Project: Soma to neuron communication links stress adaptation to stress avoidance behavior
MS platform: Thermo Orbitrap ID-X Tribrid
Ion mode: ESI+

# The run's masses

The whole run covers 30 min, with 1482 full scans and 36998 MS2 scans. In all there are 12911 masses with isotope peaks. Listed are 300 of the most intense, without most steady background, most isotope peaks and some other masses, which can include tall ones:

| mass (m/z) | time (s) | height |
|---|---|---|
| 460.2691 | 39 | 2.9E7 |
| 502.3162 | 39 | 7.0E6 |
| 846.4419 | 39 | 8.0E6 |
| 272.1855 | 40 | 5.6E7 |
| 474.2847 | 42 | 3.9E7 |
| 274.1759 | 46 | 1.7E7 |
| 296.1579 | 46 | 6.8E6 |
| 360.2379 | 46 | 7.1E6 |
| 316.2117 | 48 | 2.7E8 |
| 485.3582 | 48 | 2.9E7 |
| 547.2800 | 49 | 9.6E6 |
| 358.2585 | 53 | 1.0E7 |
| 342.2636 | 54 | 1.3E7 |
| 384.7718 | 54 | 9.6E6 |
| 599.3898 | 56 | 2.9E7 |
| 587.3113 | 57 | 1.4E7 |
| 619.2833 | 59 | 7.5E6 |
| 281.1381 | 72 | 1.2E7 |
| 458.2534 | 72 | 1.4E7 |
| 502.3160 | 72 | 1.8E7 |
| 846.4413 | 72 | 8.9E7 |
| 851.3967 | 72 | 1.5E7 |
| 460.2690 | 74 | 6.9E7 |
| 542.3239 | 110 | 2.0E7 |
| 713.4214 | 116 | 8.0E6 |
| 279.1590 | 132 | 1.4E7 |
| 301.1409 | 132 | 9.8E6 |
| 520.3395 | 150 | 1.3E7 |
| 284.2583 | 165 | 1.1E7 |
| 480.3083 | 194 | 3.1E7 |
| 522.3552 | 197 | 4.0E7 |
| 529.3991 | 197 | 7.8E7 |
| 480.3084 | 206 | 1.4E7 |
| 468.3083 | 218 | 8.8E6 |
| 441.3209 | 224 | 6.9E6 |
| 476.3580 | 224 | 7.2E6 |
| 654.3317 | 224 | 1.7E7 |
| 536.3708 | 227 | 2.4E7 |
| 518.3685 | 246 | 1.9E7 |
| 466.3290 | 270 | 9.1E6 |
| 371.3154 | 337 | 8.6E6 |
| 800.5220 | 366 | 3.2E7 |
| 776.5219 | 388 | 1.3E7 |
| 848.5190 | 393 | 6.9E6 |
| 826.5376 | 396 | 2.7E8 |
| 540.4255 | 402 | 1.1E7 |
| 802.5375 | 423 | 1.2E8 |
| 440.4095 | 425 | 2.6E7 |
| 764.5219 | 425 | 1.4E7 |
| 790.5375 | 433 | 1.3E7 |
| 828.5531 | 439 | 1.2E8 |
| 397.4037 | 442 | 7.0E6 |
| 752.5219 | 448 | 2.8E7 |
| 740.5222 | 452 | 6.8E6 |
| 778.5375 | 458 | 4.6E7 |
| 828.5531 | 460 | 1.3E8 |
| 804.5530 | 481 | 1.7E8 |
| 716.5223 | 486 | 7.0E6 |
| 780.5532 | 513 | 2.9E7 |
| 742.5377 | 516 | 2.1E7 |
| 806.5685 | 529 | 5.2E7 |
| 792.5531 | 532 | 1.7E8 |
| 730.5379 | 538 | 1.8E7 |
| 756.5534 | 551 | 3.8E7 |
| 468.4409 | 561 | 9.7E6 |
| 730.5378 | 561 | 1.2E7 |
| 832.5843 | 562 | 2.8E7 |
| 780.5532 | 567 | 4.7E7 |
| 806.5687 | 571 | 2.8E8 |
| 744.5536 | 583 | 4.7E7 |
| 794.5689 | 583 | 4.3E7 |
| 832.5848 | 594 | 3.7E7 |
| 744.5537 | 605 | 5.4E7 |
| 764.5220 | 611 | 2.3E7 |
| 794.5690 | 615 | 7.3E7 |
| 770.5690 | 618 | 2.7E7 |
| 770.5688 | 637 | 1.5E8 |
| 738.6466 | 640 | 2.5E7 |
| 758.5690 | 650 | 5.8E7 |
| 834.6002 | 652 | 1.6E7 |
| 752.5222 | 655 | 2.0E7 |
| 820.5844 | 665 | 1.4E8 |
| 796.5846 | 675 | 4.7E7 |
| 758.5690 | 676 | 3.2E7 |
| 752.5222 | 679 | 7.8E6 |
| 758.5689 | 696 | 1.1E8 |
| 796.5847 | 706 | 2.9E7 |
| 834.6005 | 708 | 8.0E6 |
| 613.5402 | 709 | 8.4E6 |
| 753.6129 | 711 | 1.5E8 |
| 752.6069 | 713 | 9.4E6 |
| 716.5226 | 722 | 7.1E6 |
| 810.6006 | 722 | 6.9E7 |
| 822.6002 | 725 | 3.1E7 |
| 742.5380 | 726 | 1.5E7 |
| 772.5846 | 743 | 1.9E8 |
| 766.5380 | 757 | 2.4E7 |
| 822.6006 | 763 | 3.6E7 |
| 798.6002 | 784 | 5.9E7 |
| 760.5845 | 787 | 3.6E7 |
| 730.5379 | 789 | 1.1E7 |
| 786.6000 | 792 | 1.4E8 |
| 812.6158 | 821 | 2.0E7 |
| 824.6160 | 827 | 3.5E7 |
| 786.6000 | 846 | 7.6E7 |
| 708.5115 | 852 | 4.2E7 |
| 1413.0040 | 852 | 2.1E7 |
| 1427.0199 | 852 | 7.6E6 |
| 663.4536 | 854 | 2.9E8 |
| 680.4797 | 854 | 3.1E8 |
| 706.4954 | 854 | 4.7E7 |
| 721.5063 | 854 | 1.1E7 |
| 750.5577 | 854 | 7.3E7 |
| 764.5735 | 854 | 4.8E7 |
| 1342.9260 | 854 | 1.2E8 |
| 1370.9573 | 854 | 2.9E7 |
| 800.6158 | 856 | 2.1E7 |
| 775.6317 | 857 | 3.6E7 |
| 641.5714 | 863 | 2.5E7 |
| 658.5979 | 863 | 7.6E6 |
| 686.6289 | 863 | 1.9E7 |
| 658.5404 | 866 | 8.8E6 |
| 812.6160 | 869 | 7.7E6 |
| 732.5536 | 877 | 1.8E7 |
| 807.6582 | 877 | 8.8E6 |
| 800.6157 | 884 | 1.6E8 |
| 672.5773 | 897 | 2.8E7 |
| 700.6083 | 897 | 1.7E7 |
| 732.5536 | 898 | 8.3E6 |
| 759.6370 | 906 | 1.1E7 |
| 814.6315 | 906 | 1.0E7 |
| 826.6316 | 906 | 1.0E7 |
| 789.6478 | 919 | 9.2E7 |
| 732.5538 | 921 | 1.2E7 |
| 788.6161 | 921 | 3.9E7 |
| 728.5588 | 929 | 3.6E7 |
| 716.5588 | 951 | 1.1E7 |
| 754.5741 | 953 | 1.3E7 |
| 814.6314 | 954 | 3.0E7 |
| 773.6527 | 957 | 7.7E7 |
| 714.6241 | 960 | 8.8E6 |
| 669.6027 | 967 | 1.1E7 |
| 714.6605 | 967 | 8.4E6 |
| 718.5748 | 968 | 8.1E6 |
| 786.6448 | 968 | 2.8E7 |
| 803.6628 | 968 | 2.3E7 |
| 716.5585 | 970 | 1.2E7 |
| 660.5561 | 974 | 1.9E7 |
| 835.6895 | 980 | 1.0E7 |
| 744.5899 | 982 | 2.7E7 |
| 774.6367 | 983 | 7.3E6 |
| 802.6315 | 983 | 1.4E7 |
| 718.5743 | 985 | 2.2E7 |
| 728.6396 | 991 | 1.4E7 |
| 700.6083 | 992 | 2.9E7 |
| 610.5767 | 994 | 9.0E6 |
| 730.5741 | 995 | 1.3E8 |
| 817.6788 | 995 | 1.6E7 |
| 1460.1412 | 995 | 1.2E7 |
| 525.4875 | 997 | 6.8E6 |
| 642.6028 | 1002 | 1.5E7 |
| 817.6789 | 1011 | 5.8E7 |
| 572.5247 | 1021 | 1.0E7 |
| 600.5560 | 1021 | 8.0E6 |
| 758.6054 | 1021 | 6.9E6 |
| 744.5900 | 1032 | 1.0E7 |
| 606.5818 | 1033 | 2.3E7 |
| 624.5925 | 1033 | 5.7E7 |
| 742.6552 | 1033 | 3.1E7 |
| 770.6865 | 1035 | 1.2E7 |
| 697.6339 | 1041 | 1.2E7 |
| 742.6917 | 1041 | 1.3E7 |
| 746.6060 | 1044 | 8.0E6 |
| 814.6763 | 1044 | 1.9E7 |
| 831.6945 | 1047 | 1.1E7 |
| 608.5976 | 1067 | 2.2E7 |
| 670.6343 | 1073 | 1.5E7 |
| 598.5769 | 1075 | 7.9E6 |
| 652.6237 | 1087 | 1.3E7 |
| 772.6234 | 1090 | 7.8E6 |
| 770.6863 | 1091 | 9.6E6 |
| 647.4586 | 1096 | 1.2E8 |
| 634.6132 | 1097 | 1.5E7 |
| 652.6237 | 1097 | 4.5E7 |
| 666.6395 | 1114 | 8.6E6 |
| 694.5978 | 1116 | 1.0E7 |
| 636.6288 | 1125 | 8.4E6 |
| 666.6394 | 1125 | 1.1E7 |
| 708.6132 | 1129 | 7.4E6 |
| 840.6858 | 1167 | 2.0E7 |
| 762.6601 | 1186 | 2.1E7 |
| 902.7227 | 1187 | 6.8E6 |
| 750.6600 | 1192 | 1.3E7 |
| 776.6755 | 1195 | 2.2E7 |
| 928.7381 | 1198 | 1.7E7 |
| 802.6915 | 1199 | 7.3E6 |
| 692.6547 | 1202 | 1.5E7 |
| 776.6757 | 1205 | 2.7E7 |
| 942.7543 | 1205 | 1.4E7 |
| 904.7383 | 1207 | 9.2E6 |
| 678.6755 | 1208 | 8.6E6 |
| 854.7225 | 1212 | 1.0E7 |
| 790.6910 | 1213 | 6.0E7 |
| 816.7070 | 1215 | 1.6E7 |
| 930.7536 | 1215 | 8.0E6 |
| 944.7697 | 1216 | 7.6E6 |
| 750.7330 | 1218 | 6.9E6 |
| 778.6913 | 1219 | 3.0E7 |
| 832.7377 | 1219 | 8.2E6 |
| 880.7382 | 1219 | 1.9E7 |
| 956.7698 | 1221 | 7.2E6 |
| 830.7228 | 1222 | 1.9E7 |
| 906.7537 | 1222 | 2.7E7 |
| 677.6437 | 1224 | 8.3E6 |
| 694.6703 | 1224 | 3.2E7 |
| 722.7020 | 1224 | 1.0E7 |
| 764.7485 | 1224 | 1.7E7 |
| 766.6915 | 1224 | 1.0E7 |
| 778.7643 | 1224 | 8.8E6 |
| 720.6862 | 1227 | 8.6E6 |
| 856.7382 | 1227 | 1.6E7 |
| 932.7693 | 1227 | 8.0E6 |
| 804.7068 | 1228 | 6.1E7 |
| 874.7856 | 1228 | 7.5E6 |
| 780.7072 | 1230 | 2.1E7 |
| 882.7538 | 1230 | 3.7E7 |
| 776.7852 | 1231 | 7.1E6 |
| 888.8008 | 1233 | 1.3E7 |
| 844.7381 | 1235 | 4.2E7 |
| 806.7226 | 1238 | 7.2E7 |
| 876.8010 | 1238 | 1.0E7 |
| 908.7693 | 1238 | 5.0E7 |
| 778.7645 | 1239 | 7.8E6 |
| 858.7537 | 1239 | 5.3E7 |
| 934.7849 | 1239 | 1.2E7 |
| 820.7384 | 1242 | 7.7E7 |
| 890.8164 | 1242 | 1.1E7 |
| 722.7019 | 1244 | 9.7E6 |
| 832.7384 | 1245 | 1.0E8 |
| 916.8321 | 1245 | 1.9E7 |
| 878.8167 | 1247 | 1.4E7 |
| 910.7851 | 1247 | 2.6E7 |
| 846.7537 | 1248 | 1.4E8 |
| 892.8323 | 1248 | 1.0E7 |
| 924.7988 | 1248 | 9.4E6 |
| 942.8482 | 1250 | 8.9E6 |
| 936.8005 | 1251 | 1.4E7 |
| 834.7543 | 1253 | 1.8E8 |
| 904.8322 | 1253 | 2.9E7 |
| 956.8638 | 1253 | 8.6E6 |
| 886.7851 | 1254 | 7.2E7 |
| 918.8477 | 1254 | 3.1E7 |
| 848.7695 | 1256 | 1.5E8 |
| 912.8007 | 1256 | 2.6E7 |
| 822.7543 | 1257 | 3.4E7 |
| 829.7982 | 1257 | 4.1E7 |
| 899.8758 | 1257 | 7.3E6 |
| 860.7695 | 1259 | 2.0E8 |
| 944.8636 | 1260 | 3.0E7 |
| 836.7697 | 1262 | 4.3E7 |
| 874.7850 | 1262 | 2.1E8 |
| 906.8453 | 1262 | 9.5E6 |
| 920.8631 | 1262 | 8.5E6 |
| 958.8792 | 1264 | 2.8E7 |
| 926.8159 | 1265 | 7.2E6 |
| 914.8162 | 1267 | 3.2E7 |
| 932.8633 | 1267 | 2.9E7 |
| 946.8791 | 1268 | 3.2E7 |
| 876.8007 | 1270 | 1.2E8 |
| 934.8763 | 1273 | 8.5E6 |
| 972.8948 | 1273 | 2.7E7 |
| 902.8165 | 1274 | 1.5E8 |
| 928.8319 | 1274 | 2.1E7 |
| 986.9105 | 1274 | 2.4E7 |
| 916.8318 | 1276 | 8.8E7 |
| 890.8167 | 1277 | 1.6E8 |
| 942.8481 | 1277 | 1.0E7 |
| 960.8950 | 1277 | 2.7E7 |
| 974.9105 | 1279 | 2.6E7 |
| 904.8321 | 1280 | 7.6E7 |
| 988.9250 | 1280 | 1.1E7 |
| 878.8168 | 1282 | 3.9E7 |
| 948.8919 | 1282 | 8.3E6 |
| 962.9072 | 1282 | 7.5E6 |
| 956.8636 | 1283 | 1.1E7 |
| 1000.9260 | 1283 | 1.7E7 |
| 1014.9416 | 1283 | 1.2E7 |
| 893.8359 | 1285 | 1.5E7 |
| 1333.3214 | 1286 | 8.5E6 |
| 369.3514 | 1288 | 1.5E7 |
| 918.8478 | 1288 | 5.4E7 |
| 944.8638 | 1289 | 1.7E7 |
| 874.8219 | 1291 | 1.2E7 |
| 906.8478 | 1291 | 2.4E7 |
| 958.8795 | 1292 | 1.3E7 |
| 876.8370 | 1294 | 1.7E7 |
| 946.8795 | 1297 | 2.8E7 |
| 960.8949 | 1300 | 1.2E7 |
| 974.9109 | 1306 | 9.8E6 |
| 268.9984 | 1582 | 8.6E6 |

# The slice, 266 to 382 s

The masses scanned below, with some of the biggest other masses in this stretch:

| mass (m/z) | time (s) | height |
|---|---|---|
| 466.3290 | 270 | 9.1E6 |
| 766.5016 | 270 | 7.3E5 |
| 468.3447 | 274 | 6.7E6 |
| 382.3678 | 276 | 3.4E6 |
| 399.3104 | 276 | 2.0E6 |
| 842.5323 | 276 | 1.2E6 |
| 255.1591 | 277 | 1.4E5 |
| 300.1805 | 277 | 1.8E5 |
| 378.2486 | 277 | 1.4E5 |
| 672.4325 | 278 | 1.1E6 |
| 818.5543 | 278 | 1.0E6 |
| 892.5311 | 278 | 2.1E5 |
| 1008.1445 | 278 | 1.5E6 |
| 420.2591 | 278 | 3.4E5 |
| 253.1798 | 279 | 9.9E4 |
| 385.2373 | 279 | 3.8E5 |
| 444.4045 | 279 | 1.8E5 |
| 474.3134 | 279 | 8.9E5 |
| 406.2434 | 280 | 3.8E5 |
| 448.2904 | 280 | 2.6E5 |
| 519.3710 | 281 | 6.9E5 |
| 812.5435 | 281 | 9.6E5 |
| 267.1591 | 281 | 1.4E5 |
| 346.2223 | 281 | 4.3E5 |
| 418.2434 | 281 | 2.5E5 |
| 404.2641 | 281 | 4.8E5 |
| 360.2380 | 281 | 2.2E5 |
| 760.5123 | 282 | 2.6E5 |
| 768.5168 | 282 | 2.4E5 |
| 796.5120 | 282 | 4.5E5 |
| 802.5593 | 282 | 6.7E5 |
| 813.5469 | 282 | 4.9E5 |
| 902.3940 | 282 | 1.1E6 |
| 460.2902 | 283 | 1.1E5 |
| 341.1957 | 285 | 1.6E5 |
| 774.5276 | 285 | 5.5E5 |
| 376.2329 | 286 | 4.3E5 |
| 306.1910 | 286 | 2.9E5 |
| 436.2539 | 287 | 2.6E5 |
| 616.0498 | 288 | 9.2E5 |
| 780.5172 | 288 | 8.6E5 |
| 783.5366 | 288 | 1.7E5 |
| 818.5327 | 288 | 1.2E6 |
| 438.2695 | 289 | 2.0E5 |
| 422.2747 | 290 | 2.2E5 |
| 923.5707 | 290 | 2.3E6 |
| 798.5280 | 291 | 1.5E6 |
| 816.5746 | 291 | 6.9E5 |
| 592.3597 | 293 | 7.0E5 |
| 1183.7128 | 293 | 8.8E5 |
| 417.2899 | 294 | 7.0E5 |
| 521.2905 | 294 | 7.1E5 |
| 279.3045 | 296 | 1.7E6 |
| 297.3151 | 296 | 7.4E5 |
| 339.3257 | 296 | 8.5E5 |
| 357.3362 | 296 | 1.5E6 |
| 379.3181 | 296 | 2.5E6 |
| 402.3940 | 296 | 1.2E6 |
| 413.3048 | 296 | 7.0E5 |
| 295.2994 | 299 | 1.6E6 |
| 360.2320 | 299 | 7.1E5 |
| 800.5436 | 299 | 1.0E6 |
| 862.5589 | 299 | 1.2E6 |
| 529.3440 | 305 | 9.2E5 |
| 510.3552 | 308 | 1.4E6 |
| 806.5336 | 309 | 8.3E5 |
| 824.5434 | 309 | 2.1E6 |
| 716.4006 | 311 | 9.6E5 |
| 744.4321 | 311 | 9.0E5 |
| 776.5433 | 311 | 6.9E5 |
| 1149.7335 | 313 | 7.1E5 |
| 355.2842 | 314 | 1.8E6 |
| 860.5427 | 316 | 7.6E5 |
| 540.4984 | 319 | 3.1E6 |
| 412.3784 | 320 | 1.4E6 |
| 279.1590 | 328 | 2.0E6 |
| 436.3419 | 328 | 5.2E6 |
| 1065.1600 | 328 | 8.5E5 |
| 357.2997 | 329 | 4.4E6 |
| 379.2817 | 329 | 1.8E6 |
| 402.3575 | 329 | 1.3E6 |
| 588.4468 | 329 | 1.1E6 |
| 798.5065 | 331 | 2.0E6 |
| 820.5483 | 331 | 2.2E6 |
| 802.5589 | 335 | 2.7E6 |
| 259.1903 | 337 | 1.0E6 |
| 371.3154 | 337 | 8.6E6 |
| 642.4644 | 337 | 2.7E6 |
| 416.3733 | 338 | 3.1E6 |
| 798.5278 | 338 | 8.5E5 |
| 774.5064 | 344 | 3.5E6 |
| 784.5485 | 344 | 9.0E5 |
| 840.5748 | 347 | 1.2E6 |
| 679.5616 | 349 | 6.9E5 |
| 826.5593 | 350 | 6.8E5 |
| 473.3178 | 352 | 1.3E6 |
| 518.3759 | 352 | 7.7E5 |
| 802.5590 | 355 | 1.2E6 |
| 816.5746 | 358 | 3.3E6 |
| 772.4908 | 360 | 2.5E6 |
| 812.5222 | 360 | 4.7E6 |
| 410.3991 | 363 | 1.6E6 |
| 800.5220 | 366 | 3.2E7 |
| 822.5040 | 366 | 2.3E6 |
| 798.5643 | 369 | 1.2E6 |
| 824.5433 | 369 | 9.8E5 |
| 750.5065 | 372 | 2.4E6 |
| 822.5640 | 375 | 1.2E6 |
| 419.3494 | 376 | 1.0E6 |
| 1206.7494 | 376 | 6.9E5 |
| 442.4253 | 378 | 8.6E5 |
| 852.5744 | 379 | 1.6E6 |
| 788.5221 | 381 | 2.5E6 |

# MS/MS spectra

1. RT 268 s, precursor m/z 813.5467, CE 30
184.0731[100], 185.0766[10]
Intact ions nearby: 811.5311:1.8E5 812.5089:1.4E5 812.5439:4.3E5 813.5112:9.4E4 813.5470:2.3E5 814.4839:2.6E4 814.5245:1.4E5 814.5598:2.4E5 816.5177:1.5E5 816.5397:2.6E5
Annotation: Composition C44H79NO10P+; not identified further. Likely class: Glycerophospholipids. What was isolated is the M+1 isotope of that ion.

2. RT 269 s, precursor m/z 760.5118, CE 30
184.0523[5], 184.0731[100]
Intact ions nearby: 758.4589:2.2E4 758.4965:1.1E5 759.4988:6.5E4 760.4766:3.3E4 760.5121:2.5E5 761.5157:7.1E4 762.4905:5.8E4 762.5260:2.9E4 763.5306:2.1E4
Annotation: Tentatively the lipid PS 34:2 (C40H74NO10P, [M+H]+).
Peak formulas, by exact mass: 184.0731 = C5H15NO4P+

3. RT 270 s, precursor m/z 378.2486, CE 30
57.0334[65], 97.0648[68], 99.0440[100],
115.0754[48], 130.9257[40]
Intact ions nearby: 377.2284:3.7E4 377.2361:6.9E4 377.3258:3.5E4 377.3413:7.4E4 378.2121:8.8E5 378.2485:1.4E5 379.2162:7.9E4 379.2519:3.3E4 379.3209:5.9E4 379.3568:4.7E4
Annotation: Ion formula probably C18H36NO7+. The spectrum may be mixed.
Peak formulas, by exact mass: 57.0334 = C3H5O+; 97.0648 = C6H9O+; 99.0440 = C5H7O2+; 115.0754 = C6H11O2+

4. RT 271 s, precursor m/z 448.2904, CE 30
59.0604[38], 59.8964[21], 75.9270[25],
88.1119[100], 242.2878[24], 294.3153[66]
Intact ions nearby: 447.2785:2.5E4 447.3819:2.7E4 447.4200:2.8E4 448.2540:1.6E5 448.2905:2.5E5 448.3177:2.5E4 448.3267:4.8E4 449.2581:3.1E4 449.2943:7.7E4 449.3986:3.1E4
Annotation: By mass alone: 88.1119 C5H14N+, 59.0604 C2H7N2+. Formula: undetermined. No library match.

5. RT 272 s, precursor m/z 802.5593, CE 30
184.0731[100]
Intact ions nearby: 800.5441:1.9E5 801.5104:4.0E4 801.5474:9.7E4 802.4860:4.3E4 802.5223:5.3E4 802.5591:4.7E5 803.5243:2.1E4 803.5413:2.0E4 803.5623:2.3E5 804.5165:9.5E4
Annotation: Ion formula probably C43H81NO10P+.
Peak formulas, by exact mass: 184.0731 = C5H15NO4P+

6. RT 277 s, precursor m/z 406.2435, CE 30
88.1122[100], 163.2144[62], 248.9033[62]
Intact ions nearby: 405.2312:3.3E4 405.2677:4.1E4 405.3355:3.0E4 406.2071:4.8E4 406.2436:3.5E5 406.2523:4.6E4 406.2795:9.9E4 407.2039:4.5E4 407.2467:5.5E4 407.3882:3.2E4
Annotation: Ion formula probably C19H36NO8+. A better scan would help confirm this.

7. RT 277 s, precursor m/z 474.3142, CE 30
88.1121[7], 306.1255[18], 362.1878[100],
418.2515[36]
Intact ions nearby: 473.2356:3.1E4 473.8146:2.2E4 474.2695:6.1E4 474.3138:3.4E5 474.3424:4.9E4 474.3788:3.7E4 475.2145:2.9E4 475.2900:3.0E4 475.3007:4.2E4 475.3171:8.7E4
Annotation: Ion formula probably C28H45NO3P+. Likely class: Benzene and substituted derivatives.
Possible structures for C28H44NO3P [M+H]+ (probability): CC(C)(C)c1ccc(OP(N)(=O)Oc2ccc(C(C)(C)C)cc2C(C)(C)C)c(C(C)(C)C)c1 (in silico), p=0.18; other, p=0.82
Peak formulas, by exact mass: 88.1121 = C5H14N+; 306.1255 = C16H21NO3P+; 362.1878 = C20H29NO3P+

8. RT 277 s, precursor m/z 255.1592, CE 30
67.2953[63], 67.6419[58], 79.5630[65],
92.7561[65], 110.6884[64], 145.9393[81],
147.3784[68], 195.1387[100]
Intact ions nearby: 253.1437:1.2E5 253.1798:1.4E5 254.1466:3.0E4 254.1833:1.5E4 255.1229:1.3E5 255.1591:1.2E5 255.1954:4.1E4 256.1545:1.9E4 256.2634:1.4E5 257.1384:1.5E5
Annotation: Ion formula probably C14H23O4+. A better scan would help confirm this. Some main peaks are unassigned, so the spectrum may be mixed. The spectrum may be mixed.

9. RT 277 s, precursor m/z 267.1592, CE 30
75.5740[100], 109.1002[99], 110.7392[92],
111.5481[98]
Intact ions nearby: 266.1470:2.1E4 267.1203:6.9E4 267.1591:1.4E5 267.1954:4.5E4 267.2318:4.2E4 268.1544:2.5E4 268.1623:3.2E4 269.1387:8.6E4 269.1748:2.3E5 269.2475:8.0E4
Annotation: Composition C15H23O4+; not identified further. A better scan would help confirm this. Some main peaks are unassigned, so the spectrum may be mixed. The spectrum may be mixed.

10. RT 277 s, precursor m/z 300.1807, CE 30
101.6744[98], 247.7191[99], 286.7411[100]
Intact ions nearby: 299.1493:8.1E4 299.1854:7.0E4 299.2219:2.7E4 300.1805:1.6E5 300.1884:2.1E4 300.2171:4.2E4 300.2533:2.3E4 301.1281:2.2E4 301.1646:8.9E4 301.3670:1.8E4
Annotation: Ion formula probably C15H26NO5+. A better scan would help confirm this. Some main peaks are unassigned, so the spectrum may be mixed.

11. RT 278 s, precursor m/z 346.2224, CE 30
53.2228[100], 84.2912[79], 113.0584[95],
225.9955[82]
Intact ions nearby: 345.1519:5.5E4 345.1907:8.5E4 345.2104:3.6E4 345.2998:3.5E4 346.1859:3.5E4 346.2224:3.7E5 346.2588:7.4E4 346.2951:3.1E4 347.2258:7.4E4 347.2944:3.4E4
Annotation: Ion formula probably C17H32NO6+. A better scan would help confirm this. Some main peaks are unassigned, so the spectrum may be mixed.

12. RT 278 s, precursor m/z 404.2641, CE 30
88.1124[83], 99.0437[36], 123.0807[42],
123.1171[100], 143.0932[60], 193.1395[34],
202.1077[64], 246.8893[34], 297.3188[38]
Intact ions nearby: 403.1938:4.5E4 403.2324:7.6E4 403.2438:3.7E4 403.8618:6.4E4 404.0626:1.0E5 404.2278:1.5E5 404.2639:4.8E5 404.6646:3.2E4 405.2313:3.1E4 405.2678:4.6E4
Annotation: Ion formula probably C20H38NO7+. A better scan would help confirm this.
Peak formulas, by exact mass: 88.1124 = C5H14N+; 99.0437 = C5H7O2+; 123.0807 = C8H11O+; 123.1171 = C9H15+; 202.1077 = C9H16NO4+

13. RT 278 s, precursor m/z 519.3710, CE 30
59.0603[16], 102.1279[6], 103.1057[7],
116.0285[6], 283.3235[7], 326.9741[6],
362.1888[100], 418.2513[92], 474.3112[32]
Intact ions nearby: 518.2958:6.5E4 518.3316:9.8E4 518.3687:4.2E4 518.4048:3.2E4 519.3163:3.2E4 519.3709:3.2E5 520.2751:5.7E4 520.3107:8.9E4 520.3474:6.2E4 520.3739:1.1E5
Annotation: By mass alone: 102.1279 C6H16N+, 59.0603 C2H7N2+. Formula: undetermined. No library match.

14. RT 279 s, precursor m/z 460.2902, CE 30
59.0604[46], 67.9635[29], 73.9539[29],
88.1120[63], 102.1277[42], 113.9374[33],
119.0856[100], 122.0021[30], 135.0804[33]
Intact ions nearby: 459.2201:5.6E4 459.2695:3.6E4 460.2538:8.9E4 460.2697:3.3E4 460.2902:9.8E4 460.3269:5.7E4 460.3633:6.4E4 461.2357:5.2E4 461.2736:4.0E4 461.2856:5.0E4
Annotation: Ion formula probably C23H42NO8+. The call may need more than this one scan. The spectrum may be mixed.
Peak formulas, by exact mass: 119.0856 = C9H11+; 135.0804 = C9H11O+

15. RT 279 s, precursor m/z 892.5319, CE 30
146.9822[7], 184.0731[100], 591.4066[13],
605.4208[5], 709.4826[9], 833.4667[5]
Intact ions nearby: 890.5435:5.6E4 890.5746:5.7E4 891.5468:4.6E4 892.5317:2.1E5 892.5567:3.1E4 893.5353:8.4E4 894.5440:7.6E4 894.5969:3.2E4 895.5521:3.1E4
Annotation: Ion formula probably C46H80NNaO12P+. This ion alone may not settle the call.
Peak formulas, by exact mass: 146.9822 = C2H5NaO4P+

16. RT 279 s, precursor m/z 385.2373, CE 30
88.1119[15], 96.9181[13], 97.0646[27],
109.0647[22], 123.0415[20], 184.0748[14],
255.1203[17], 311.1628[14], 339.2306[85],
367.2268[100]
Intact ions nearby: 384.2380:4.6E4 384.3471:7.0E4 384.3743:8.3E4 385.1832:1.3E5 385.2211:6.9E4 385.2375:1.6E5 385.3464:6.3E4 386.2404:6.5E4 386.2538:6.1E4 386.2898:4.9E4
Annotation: C24H33O4+; most likely C24H32O4 as [M+H]+. No structure assigned. Likely class: Steroids and steroid derivatives. The spectrum may be mixed.
Peak formulas, by exact mass: 97.0646 = C6H9O+; 109.0647 = C7H9O+; 311.1628 = C20H23O3+ (C4H10O lost); 339.2306 = C23H31O2+ (CH2O2 lost); 367.2268 = C24H31O3+ (H2O lost)

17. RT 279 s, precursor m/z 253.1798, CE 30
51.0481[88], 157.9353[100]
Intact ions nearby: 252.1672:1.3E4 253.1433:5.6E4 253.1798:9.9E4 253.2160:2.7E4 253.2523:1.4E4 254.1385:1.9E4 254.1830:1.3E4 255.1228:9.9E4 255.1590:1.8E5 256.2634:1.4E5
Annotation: Ion formula probably C15H25O3+. A better scan would help confirm this.

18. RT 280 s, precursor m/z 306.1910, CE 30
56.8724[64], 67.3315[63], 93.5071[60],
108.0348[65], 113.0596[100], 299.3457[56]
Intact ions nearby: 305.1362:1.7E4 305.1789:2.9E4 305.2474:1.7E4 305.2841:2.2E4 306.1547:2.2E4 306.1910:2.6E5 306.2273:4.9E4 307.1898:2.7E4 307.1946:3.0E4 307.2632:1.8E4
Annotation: Ion formula probably C14H28NO6+. A better scan would help confirm this. Some main peaks are unassigned, so the spectrum may be mixed.

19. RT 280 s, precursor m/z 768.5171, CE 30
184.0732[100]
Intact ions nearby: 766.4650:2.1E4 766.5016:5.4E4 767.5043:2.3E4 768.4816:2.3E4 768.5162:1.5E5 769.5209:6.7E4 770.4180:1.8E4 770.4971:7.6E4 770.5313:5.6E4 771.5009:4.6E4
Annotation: Probably PC 34:5;O, C42H74NO9P, as [M+H]+.
Peak formulas, by exact mass: 184.0732 = C5H15NO4P+

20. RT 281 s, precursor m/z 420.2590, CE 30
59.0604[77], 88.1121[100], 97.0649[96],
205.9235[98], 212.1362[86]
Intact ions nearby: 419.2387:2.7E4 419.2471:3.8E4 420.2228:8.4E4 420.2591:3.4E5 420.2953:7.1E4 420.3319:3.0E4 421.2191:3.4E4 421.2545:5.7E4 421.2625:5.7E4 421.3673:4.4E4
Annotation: Ion formula probably C20H38NO8+. A better scan would help confirm this. Some main peaks are unassigned, so the spectrum may be mixed.

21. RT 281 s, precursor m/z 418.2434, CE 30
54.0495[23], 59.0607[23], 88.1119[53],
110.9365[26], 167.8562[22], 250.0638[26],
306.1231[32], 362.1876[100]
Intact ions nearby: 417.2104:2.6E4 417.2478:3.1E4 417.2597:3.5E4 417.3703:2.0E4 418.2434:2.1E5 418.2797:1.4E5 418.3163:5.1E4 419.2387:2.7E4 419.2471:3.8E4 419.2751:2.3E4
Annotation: By mass alone: 88.1119 C5H14N+, 59.0607 C2H7N2+. Formula: undetermined. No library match.

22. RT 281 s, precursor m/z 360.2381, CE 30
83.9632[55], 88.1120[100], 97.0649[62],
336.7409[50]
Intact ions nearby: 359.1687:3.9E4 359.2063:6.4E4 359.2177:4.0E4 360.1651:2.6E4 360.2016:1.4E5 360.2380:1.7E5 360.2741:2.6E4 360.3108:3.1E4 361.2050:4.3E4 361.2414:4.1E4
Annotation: Ion formula probably C18H34NO6+. A better scan would help confirm this. The spectrum may be mixed.
Peak formulas, by exact mass: 88.1120 = C5H14N+; 97.0649 = C6H9O+

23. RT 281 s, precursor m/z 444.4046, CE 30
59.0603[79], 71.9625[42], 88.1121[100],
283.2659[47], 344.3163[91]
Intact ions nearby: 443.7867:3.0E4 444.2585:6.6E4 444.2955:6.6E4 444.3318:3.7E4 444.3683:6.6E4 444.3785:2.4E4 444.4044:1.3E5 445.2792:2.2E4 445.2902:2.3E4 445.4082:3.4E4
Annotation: Ion formula probably C26H54NO4+. The spectrum may be mixed.
Peak formulas, by exact mass: 344.3163 = C20H42NO3+

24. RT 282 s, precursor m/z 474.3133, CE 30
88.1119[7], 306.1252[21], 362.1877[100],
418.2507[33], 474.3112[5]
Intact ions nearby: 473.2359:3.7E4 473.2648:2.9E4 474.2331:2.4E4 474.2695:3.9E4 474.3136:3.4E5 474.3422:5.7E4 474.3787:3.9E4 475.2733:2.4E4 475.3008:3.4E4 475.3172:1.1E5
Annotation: Ion formula probably C28H45NO3P+. A better scan would help confirm this.
Possible structures for C28H44NO3P [M+H]+ (probability): CC(C)(C)c1ccc(OP(N)(=O)Oc2ccc(C(C)(C)C)cc2C(C)(C)C)c(C(C)(C)C)c1 (in silico), p=0.11; other, p=0.89
Peak formulas, by exact mass: 88.1119 = C5H14N+; 306.1252 = C16H21NO3P+; 362.1877 = C20H29NO3P+; 418.2507 = C24H37NO3P+ (C4H8 lost); 474.3112 = precursor

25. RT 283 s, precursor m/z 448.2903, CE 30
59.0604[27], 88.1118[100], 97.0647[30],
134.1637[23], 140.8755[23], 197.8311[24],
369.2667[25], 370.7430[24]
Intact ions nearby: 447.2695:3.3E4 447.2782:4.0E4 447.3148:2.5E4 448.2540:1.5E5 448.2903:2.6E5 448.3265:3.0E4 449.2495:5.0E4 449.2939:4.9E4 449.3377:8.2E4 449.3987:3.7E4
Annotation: By mass alone: 97.0647 C6H9O+, 88.1118 C5H14N+, 59.0604 C2H7N2+. Formula: undetermined. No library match.

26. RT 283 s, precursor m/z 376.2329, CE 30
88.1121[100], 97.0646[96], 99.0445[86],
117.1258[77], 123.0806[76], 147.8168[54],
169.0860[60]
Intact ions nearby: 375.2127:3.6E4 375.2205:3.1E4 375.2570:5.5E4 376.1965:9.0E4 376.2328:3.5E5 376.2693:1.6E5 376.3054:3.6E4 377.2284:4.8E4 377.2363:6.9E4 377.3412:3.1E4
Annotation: Ion formula probably C18H34NO7+. A better scan would help confirm this.
Peak formulas, by exact mass: 88.1121 = C5H14N+; 97.0646 = C6H9O+; 99.0445 = C5H7O2+; 123.0806 = C8H11O+; 169.0860 = C9H13O3+

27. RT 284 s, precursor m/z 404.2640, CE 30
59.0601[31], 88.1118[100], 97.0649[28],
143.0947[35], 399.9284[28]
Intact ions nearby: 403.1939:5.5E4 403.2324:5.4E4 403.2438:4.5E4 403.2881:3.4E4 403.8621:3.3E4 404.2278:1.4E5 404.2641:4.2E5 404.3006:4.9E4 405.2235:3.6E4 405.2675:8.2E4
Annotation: Ion formula probably C20H38NO7+. A better scan would help confirm this.
Peak formulas, by exact mass: 88.1118 = C5H14N+; 97.0649 = C6H9O+

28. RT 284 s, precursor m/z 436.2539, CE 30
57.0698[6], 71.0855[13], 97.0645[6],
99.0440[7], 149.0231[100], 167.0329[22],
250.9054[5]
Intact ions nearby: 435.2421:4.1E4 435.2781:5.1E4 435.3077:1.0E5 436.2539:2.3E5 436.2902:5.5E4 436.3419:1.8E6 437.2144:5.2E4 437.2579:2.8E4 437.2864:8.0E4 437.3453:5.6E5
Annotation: By mass alone: 99.0440 C5H7O2+, 97.0645 C6H9O+, 71.0855 C5H11+, 57.0698 C4H9+. Formula: undetermined. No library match. The spectrum may be mixed.

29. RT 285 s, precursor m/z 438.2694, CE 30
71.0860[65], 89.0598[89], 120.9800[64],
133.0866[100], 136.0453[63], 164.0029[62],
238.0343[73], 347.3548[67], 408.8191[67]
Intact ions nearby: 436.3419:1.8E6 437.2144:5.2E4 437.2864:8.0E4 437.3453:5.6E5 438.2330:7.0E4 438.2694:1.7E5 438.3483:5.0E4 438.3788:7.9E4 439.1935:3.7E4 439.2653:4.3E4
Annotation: Ion formula probably C20H40NO9+. The call may need more than this one scan. The spectrum may be mixed.

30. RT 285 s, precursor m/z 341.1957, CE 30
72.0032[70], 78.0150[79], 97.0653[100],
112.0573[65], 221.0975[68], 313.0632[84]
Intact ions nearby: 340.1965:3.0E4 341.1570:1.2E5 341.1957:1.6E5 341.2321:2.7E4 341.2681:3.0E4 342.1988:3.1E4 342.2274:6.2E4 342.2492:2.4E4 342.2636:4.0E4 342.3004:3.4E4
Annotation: Ion formula probably C18H29O6+. This ion alone may not settle the call. Some main peaks are unassigned, so the spectrum may be mixed. The spectrum may be mixed.

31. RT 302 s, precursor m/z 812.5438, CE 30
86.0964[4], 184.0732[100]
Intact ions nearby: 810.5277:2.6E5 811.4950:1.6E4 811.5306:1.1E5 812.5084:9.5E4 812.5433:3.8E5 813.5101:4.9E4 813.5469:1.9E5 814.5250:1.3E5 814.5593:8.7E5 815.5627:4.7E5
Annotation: Composition C44H79NO10P+; not identified further. Likely class: Glycerophospholipids.
Peak formulas, by exact mass: 86.0964 = C5H12N+; 184.0732 = C5H15NO4P+

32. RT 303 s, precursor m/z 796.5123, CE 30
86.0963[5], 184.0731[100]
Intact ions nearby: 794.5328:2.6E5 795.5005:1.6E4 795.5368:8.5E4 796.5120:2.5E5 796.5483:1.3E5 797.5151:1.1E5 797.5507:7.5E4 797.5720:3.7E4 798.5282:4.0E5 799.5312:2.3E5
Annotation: Composition C43H75NO10P+; not identified further.
Possible structures for C43H75NO10P [M]+ (probability): CCCc1cc(C)c(CCCCCCCCC(=O)OCC(COP(=O)(O)OCC[N+](C)(C)C)OC(=O)CCCCCCCCc2oc(CCC)c(C)c2C)o1 (in silico), p=0.06; CCCc1cc(C)c(CCCCCCCCC(=O)OC(COC(=O)CCCCCCCCc2oc(CCC)c(C)c2C)COP(=O)(O)OCC[N+](C)(C)C)o1 (in silico), p=0.05; other, p=0.89
Peak formulas, by exact mass: 86.0963 = C5H12N+; 184.0731 = C5H15NO4P+

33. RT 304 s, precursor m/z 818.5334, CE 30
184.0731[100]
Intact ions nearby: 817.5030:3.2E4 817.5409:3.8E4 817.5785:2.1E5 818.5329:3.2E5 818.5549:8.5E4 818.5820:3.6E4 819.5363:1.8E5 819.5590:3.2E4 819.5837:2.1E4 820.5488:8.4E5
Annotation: Lipid PC 38:8;O (C46H76NO9P, [M+H]+); chains and positions are not fixed.
Peak formulas, by exact mass: 184.0731 = C5H15NO4P+

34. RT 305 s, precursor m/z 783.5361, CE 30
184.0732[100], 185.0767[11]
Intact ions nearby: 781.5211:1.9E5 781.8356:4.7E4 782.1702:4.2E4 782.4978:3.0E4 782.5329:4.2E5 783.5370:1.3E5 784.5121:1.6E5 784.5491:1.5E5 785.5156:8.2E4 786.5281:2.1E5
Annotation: Ion formula probably C43H77NO9P+.

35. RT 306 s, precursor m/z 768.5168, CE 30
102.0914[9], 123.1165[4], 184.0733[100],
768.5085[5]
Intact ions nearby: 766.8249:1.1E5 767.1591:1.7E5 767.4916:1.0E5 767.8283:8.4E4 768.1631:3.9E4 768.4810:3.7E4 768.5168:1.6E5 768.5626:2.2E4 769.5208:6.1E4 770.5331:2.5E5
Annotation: Probably PC 34:5;O, C42H74NO9P, as [M+H]+. The spectrum may be mixed.
Peak formulas, by exact mass: 102.0914 = C5H12NO+; 123.1165 = C9H15+; 184.0733 = C5H15NO4P+; 768.5085 = precursor

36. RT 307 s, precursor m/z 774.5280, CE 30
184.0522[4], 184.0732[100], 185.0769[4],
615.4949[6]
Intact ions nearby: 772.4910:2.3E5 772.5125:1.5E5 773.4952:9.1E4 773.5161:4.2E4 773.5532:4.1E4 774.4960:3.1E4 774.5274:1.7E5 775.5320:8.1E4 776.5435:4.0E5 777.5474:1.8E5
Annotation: Ion formula probably C41H77NO10P+.
Peak formulas, by exact mass: 184.0732 = C5H15NO4P+

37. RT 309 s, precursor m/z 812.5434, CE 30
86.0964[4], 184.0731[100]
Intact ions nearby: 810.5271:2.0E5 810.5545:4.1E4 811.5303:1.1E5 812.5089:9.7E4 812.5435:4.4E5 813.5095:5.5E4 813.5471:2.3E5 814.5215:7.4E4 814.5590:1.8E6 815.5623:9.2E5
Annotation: Composition C44H79NO10P+; not identified further. Likely class: Glycerophospholipids.
Peak formulas, by exact mass: 86.0964 = C5H12N+; 184.0731 = C5H15NO4P+

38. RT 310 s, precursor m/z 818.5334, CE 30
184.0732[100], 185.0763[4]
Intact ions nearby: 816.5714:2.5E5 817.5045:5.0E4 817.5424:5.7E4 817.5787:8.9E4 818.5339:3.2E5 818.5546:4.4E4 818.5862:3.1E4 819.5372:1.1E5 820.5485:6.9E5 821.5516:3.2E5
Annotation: Lipid PC 38:8;O (C46H76NO9P, [M+H]+); chains and positions are not fixed.
Peak formulas, by exact mass: 184.0732 = C5H15NO4P+

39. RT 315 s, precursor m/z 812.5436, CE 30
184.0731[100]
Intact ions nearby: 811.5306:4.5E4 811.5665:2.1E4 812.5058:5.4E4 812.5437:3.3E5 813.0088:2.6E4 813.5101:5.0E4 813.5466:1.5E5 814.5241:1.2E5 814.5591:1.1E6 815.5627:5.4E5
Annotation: Composition C44H79NO10P+; not identified further.
Peak formulas, by exact mass: 184.0731 = C5H15NO4P+

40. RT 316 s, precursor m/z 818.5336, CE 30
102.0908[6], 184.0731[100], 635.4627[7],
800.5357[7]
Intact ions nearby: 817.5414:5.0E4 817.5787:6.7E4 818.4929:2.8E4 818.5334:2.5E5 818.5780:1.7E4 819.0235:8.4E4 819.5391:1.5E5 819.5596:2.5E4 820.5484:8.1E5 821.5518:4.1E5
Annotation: Lipid PC 38:8;O (C46H76NO9P, [M+H]+); chains and positions are not fixed.
Peak formulas, by exact mass: 102.0908 = C5H12NO+; 184.0731 = C5H15NO4P+; 635.4627 = C34H68O8P+

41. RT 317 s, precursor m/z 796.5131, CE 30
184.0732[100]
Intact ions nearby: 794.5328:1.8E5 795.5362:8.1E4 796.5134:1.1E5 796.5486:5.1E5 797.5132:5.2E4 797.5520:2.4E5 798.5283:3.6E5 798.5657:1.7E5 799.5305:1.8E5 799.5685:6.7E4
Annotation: Composition C43H75NO10P+; not identified further. Likely class: Glycerophospholipids.
Possible structures for C43H75NO10P [M]+ (probability): CCCc1cc(C)c(CCCCCCCCC(=O)OCC(COP(=O)(O)OCC[N+](C)(C)C)OC(=O)CCCCCCCCc2oc(CCC)c(C)c2C)o1 (in silico), p=0.06; CCCc1cc(C)c(CCCCCCCCC(=O)OC(COC(=O)CCCCCCCCc2oc(CCC)c(C)c2C)COP(=O)(O)OCC[N+](C)(C)C)o1 (in silico), p=0.05; other, p=0.89
Peak formulas, by exact mass: 184.0732 = C5H15NO4P+

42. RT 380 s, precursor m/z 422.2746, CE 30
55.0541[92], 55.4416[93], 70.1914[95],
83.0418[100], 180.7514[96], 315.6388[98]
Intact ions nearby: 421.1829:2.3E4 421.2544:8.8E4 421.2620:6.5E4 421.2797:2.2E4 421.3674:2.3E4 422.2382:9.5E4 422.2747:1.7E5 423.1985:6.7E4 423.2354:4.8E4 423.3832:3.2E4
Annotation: Ion formula probably C20H40NO8+. This ion alone may not settle the call. Some main peaks are unassigned, so the spectrum may be mixed.

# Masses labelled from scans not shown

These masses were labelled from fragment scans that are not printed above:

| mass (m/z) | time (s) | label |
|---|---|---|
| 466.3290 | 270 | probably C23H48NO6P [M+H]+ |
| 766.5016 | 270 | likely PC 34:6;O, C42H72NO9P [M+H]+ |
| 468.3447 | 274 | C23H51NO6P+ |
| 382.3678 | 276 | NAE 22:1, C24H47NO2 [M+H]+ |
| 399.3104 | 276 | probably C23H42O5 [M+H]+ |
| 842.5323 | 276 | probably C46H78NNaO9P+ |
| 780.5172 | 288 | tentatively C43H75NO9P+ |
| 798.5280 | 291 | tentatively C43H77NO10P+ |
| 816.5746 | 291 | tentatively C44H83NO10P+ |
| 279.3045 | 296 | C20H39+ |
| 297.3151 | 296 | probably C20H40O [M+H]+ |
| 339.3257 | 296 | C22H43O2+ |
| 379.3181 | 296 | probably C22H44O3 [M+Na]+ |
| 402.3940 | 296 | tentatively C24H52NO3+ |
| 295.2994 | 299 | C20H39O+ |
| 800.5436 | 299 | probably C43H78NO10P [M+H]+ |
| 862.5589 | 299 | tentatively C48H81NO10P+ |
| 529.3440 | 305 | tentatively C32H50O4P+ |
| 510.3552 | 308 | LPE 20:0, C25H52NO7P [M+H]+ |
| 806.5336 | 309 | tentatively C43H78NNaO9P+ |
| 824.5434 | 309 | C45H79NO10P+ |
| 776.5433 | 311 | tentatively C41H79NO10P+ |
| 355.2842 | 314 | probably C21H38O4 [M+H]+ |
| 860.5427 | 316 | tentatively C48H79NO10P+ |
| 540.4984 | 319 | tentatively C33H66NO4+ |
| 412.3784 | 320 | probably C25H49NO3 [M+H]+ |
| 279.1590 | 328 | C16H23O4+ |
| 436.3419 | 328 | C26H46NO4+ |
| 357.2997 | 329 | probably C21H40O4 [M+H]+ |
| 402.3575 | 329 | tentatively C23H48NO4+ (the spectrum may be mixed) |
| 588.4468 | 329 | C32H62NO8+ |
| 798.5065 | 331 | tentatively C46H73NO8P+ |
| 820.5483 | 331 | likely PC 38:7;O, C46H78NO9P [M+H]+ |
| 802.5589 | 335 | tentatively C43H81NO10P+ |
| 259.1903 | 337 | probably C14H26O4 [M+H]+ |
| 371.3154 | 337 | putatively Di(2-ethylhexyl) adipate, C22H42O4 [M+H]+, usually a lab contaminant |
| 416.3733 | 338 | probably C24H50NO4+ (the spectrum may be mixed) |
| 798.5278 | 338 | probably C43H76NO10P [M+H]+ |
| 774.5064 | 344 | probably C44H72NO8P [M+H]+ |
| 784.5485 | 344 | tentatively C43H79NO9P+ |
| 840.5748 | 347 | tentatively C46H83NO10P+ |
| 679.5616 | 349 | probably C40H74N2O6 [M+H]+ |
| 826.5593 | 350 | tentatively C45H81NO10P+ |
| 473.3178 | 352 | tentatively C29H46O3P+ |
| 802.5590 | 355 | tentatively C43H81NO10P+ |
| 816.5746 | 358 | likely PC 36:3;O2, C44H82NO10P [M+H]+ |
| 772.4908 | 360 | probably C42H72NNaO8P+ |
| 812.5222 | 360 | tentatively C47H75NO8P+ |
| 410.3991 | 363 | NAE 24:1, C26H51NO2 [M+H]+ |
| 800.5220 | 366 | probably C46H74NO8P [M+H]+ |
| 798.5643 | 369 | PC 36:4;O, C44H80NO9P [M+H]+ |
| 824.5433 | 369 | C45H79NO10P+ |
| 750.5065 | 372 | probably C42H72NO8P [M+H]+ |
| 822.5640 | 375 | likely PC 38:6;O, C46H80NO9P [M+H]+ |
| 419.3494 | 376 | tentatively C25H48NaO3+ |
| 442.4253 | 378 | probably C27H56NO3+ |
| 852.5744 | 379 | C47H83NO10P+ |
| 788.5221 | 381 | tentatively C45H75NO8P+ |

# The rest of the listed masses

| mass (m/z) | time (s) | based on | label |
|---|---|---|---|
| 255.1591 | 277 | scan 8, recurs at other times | tentatively C14H23O4+ (the spectrum may be mixed) (perhaps background, or a peak's tail) |
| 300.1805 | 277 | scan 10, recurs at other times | tentatively C15H26NO5+ (the spectrum may be mixed) (perhaps background, or a peak's tail) |
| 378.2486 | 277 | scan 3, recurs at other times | tentatively C18H36NO7+ (the spectrum may be mixed) (perhaps background, or a peak's tail) |
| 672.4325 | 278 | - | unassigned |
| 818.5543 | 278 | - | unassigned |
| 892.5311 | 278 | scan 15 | tentatively C46H80NNaO12P+ |
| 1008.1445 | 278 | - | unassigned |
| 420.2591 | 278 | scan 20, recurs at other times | tentatively C20H38NO8+ (the spectrum may be mixed) (perhaps background, or a peak's tail) |
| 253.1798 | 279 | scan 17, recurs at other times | tentatively C15H25O3+ (perhaps background, or a peak's tail) |
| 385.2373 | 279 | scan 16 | probably C24H32O4 [M+H]+ (the spectrum may be mixed) |
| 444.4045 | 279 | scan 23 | tentatively C26H54NO4+ (the spectrum may be mixed) |
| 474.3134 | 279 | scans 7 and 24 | tentatively C28H45NO3P+ |
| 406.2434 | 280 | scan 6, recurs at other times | tentatively C19H36NO8+ (perhaps background, or a peak's tail) |
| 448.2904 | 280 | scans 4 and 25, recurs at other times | unassigned (perhaps background, or a peak's tail) |
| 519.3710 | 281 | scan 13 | unassigned |
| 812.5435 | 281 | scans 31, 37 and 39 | C44H79NO10P+ |
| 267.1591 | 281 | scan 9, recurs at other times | probably C15H23O4+ (the spectrum may be mixed) (perhaps background, or a peak's tail) |
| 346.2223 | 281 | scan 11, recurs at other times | tentatively C17H32NO6+ (the spectrum may be mixed) (perhaps background, or a peak's tail) |
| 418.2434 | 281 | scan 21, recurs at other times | unassigned (perhaps background, or a peak's tail) |
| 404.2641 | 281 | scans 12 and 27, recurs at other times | tentatively C20H38NO7+ (perhaps background, or a peak's tail) |
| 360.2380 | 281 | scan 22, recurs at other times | tentatively C18H34NO6+ (the spectrum may be mixed) (perhaps background, or a peak's tail) |
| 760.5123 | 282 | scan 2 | tentatively PS 34:2, C40H74NO10P [M+H]+ |
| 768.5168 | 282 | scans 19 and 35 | likely PC 34:5;O, C42H74NO9P [M+H]+ |
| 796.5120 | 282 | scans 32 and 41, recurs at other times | C43H75NO10P+ (perhaps background, or a peak's tail) |
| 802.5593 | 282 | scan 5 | tentatively C43H81NO10P+ |
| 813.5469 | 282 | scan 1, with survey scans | probably an isotope peak of 812.5435 |
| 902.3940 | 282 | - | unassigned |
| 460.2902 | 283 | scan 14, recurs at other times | tentatively C23H42NO8+ (the spectrum may be mixed) (perhaps background, or a peak's tail) |
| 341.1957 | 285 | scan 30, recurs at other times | tentatively C18H29O6+ (the spectrum may be mixed) (perhaps background, or a peak's tail) |
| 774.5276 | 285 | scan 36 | tentatively C41H77NO10P+ |
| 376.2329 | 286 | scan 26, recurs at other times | tentatively C18H34NO7+ (perhaps background, or a peak's tail) |
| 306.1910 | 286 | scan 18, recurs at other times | tentatively C14H28NO6+ (the spectrum may be mixed) (perhaps background, or a peak's tail) |
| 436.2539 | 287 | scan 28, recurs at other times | unassigned (perhaps background, or a peak's tail) |
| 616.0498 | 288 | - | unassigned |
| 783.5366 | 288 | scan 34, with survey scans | probably an isotope peak of 782.5327 |
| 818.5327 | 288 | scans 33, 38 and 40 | PC 38:8;O, C46H76NO9P [M+H]+ |
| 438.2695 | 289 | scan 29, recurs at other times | tentatively C20H40NO9+ (the spectrum may be mixed) (perhaps background, or a peak's tail) |
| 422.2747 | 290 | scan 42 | tentatively C20H40NO8+ (the spectrum may be mixed) |
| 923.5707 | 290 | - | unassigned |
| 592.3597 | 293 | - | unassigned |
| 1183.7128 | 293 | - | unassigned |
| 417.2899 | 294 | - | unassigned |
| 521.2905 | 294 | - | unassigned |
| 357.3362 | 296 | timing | probably [M+H]+ of the molecule that gives 379.3181 (C22H44O3) |
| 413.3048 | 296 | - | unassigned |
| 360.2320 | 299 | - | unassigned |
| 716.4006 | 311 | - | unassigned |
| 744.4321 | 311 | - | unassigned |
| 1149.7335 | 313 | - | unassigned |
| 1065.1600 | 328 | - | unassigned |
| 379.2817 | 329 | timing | probably [M+Na]+ of the molecule that gives 357.2997 (C21H40O4) |
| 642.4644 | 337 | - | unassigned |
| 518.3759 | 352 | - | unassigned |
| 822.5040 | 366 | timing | probably [M+Na]+ of the molecule that gives 800.5220 (C46H74NO8P) |
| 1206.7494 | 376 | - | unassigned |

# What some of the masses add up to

- At 296 s, 2 masses probably come from one molecule, C22H44O3: 379.3181 [M+Na]+ and 357.3362 [M+H]+.
- At 329 s, 2 masses probably come from one molecule, C21H40O4: 357.2997 [M+H]+ and 379.2817 [M+Na]+.
- At 366 s, 2 masses probably come from one molecule, C46H74NO8P: 800.5220 [M+H]+ and 822.5040 [M+Na]+.